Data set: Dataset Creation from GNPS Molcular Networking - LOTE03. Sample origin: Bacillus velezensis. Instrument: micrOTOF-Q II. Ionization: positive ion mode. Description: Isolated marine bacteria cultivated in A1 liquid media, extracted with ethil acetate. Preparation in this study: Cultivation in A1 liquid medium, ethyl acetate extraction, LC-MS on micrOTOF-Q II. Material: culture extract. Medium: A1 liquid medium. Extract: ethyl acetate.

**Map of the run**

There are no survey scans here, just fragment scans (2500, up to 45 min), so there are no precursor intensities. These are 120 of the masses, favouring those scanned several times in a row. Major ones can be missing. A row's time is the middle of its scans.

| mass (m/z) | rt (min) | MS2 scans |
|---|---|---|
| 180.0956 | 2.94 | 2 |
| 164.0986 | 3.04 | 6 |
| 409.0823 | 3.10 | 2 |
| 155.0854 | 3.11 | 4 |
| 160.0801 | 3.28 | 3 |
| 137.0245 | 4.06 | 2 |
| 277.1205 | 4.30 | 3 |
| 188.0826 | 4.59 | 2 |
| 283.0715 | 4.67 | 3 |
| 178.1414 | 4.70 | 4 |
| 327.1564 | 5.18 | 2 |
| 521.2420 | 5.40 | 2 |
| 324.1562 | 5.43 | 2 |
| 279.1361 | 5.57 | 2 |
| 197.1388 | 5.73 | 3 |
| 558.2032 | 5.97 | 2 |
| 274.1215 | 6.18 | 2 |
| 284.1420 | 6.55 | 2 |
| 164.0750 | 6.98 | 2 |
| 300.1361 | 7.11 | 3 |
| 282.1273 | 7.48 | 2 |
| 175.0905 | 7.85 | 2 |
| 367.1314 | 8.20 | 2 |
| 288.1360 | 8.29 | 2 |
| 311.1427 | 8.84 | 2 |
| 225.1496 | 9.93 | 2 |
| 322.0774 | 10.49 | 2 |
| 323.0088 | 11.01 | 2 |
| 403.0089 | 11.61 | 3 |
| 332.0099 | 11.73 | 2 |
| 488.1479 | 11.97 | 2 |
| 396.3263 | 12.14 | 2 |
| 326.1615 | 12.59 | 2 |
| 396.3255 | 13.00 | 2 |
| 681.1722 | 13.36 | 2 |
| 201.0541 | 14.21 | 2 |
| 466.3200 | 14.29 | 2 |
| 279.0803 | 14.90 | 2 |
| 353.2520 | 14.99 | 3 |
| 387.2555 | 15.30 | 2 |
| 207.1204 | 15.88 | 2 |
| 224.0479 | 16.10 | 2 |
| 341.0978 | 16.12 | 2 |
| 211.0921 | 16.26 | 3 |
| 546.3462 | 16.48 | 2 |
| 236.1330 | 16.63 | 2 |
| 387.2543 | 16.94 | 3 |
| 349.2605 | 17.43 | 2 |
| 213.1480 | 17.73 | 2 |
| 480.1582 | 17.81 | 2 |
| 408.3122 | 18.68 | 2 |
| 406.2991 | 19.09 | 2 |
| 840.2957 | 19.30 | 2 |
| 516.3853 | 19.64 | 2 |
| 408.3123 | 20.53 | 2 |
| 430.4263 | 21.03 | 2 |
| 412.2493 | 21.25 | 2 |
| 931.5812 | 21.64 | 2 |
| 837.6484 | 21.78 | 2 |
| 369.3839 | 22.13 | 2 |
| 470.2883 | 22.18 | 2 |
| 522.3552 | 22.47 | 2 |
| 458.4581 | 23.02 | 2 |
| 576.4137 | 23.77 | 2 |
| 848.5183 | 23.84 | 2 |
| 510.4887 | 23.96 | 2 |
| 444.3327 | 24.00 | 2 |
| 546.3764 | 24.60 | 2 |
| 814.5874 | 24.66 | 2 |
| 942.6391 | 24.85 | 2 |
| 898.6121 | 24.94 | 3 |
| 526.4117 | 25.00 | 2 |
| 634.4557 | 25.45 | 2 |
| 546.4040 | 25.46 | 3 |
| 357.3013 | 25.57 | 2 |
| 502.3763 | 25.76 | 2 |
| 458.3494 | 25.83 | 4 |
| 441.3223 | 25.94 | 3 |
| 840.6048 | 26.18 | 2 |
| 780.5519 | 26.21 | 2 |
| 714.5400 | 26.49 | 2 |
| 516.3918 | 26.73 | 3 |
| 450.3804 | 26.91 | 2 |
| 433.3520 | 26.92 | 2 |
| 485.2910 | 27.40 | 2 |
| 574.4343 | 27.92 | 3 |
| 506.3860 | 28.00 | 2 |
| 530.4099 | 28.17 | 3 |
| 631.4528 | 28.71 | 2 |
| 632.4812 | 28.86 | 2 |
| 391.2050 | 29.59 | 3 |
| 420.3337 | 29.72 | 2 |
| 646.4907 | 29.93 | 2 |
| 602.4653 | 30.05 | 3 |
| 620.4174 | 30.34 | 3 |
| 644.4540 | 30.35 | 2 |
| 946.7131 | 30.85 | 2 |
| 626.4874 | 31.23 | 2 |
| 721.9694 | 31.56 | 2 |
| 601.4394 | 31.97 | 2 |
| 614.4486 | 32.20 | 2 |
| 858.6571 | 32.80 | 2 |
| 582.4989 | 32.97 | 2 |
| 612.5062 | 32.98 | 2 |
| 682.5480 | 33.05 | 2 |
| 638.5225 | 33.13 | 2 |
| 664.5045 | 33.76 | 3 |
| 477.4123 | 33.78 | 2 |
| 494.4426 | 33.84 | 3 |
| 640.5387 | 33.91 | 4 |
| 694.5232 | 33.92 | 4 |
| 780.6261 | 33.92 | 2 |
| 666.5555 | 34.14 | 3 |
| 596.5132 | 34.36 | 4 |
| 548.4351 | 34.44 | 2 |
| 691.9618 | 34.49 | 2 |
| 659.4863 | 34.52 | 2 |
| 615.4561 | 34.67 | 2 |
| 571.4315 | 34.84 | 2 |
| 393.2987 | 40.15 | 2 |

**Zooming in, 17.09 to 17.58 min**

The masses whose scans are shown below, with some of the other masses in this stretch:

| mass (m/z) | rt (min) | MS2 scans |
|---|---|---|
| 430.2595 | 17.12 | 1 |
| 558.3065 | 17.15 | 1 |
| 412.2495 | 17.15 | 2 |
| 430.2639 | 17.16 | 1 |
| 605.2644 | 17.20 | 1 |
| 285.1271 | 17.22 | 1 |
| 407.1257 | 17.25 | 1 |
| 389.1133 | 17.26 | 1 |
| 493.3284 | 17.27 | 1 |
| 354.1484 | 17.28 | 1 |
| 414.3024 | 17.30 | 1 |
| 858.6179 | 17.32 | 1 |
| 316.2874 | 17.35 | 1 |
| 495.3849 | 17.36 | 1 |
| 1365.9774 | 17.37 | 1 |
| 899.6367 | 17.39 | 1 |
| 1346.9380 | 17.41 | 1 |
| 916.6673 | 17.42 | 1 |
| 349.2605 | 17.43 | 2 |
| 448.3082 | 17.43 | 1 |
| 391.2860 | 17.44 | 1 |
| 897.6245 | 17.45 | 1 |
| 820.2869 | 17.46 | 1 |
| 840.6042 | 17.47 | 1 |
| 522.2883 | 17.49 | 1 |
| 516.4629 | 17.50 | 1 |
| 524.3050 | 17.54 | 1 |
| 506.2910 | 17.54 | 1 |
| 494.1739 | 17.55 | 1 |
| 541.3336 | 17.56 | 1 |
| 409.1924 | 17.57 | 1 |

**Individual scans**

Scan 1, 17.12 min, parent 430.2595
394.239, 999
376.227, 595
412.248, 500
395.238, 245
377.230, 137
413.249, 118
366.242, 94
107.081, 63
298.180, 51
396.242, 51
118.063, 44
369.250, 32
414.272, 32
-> Precursor loses H2O to 412.248, 2 H2O to 394.239, 3 H2O to 376.227. Fragments with one fitting formula: 107.081 C3H11N2O2+. Formula candidates: C23H37NNaO5+ 0.12. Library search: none.

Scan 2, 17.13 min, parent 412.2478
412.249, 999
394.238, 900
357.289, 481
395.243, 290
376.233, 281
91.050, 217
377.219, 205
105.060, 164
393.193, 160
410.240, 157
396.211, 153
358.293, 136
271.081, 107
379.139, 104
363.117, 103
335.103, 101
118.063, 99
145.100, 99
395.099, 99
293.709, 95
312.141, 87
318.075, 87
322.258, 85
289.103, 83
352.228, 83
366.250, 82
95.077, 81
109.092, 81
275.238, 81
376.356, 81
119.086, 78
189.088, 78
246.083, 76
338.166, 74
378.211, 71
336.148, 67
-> Ion formula probably C25H34NO4+. This scan alone may not settle the call.

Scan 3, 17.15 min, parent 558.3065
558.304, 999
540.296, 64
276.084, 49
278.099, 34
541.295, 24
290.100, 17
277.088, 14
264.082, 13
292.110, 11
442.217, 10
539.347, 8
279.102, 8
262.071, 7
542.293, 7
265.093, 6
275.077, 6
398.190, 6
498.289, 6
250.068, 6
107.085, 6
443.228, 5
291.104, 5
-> Likely formula C29H45NO8 ([M+Na]+, ion C29H45NNaO8+). Confidence 0.74.
Peak formulas, by exact mass:
  558.304: C29H45NNaO8+ (precursor)
  540.296: C29H43NNaO7+
  498.289: C29H40NO6+
  442.217: C23H33NNaO6+
  290.100: C13H17NNaO5+
  278.099: C12H17NNaO5+
  276.084: C12H15NNaO5+
  275.077: C11H15O8+
  265.093: C10H17O8+
  262.071: C13H12NO5+
  250.068: C10H13NNaO5+
  107.085: C8H11+

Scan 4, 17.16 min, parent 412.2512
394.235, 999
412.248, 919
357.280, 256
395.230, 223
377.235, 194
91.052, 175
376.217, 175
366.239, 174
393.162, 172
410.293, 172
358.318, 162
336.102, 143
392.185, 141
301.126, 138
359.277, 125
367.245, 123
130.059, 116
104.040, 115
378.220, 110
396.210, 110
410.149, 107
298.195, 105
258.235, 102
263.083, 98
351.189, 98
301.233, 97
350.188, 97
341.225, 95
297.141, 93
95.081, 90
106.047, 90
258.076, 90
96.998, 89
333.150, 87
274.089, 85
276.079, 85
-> Ion formula probably C25H34NO4+.

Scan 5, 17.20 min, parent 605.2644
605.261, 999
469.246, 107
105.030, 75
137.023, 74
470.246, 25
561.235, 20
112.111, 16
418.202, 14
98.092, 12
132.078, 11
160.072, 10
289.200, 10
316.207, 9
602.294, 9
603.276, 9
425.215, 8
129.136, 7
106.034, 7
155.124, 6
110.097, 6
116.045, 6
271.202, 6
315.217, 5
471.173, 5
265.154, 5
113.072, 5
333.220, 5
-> Ion formula probably C32H37N4O8+. Confidence 0.82.
Chance of each structure for C32H36N4O8 [M+H]+:
  CC1OC(c2ccccc2)=NC1C(=O)N(CCCCNC(=O)c1cccc(O)c1O)CCCNC(=O)c1cccc(O)c1O (in silico), p=11%
  not listed, p=89%
Peak formulas, by exact mass:
  605.261: C32H37N4O8+ (precursor)
  561.235: C30H33N4O7+
  470.246: C29H32N3O3+
  418.202: C26H28NO4+
  316.207: C23H26N+
  271.202: C14H27N2O3+
  265.154: C14H21N2O3+
  160.072: C5H10N3O3+
  137.023: C7H5O3+
  116.045: C3H6N3O2+
  113.072: C5H9N2O+
  112.111: C7H14N+
  110.097: C7H12N+
  105.030: C2H5N2O3+

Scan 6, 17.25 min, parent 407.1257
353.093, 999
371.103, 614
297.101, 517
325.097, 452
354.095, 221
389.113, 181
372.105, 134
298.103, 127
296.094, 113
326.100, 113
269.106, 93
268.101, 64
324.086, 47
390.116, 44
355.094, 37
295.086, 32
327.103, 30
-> Likely formula C22H18N2O6 ([M+H]+, ion C22H19N2O6+). Confidence 0.93.
Peak formulas, by exact mass:
  389.113: C22H17N2O5+
  371.103: C22H15N2O4+
  353.093: C22H13N2O3+
  325.097: C21H13N2O2+
  324.086: C18H14NO5+
  269.106: C19H13N2+

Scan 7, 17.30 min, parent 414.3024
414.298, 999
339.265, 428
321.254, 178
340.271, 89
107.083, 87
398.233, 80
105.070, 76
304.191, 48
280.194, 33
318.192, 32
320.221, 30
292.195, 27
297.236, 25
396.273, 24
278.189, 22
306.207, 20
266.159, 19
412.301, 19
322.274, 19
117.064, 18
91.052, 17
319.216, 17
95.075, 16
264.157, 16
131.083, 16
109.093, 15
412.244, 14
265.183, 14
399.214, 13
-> Ion formula probably C26H40NO3+.

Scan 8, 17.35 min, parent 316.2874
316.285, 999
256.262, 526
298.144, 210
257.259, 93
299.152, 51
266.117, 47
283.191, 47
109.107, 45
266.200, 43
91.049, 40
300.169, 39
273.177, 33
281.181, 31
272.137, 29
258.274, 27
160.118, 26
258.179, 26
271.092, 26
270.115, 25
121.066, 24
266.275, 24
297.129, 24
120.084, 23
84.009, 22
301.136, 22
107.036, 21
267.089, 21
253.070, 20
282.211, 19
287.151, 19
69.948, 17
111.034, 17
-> Ion formula probably C18H38NO3+. Confidence 0.57.
Peak formulas, by exact mass:
  316.285: C18H38NO3+ (precursor)
  256.262: C16H34NO+
  121.066: C8H9O+

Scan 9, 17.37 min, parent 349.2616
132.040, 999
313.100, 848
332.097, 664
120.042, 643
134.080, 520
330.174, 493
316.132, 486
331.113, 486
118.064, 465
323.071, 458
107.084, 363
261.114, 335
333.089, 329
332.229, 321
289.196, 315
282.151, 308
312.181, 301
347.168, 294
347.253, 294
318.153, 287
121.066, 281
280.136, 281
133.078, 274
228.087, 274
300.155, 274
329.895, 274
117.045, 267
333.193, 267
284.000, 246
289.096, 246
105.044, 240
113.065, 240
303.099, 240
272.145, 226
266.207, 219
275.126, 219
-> Fragments with one fitting formula: 121.066 C8H9O+. No formula scored well. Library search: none.

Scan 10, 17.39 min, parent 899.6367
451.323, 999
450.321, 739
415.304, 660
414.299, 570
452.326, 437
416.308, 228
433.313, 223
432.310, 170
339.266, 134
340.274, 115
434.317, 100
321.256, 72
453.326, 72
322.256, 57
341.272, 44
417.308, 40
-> Ion formula C52H87N2O10+; adduct and structure open. Confidence 1.00. Likely class: Steroids and steroid derivatives.
Peak formulas, by exact mass:
  453.326: C32H41N2+
  451.323: C30H43O3+
  450.321: C26H44NO5+
  433.313: C30H41O2+
  432.310: C26H42NO4+
  415.304: C23H43O6+
  414.299: C26H40NO3+
  339.266: C19H35N2O3+

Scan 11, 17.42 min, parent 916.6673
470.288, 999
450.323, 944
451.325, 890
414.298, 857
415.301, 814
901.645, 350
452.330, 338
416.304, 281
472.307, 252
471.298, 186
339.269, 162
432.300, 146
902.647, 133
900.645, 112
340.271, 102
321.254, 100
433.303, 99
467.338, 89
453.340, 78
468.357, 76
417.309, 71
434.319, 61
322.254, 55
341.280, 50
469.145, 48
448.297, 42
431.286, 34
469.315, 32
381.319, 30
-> Ion formula C52H90N3O10+; adduct and structure open. This ion alone may not settle the call. Confidence 0.93.
Peak formulas, by exact mass:
  901.645: C51H87N3O10+•
  900.645: C52H88N2O10+•
  472.307: C28H42NO5+
  467.338: C27H47O6+
  451.325: C23H47O8+
  450.323: C26H44NO5+
  448.297: C28H38N3O2+
  434.319: C28H40N3O+
  432.300: C28H38N3O+
  415.301: C30H39O+
  414.298: C21H40N3O5+
  341.280: C19H37N2O3+
  339.269: C24H35O+
  322.254: C23H32N+
  321.254: C19H33N2O2+

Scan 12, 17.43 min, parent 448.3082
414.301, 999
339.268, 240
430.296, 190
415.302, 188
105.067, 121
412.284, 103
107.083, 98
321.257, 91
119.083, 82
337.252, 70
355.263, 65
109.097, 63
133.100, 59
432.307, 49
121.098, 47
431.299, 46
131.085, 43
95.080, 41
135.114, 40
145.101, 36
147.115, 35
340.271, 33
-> Ion formula C26H42NO5+; adduct and structure open.

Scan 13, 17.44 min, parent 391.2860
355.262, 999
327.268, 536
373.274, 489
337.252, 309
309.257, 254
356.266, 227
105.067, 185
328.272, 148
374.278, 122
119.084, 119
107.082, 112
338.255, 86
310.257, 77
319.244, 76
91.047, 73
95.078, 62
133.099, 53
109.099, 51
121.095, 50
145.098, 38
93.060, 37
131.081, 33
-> Likely cholic acid, CC(CCC(=O)O)C1CCC2C3C(O)CC4CC(O)CCC4(C)C3CC(O)C12C or a close isomer (C24H40O5, [M+H-H2O]+). Confidence 0.72. Likely class: Steroids and steroid derivatives.
Peak formulas, by exact mass:
  373.274: C24H37O3+
  355.262: C24H35O2+
  337.252: C24H33O+
  327.268: C23H35O+
  319.244: C24H31+
  309.257: C23H33+

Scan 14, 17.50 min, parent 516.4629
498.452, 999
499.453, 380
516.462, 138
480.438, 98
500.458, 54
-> Ion formula probably C30H62NO5+. Confidence 0.79.
Peak formulas, by exact mass:
  516.462: C30H62NO5+ (precursor)
  498.452: C30H60NO4+

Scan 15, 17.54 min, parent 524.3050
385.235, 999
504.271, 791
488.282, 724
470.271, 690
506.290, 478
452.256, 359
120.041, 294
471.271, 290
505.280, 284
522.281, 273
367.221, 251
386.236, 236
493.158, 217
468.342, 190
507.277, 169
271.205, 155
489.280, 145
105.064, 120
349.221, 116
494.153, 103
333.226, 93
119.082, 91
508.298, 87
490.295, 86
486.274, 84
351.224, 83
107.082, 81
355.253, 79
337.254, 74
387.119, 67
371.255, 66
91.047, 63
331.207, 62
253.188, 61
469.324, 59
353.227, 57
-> Precursor loses NH3 to 507.277, H2O to 506.290, 2 H2O to 488.282, 3 H2O to 470.271. No formula scored well. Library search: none.

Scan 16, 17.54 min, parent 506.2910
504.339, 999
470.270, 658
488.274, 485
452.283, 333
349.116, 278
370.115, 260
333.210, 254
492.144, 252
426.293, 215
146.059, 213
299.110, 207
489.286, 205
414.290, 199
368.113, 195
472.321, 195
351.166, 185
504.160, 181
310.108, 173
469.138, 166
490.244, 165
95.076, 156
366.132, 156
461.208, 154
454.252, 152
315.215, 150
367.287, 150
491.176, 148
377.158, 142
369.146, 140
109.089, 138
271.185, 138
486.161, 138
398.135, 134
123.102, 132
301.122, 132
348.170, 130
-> Precursor loses 2 H2O to 470.270. No formula scored well. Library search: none.

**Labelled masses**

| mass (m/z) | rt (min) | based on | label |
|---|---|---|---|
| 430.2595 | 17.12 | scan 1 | unknown |
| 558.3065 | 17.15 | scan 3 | probably C29H45NO8 [M+Na]+ |
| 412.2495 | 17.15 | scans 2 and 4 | tentatively C25H34NO4+ |
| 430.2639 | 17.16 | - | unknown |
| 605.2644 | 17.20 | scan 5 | tentatively C32H37N4O8+ |
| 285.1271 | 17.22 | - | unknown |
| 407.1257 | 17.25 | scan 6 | probably C22H18N2O6 [M+H]+ |
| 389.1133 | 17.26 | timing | probably [M+H-H2O]+ of the molecule that gives 407.1257 (C22H18N2O6) |
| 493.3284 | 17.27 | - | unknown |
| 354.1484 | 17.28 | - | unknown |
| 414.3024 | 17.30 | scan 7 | tentatively C26H40NO3+ |
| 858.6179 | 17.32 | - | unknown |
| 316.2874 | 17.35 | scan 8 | tentatively C18H38NO3+ |
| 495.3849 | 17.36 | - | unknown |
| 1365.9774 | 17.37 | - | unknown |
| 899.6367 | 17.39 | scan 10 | C52H87N2O10+ |
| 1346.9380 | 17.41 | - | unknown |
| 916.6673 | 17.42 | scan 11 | probably C52H90N3O10+ |
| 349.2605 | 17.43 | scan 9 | unknown |
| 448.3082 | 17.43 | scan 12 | probably C26H42NO5+ |
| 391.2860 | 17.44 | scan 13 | likely cholic acid or an isomer, C24H40O5 [M+H-H2O]+ |
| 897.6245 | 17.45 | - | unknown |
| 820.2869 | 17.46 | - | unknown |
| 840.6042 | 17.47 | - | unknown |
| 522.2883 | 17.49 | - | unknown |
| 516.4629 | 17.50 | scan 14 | tentatively C30H62NO5+ |
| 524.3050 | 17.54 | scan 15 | unknown |
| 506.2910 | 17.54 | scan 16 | unknown |
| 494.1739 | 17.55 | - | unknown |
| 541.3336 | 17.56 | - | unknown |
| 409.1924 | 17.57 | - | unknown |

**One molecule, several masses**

- At 17.25 min, 2 masses probably come from one molecule, C22H18N2O6: 407.1257 [M+H]+ and 389.1133 [M+H-H2O]+.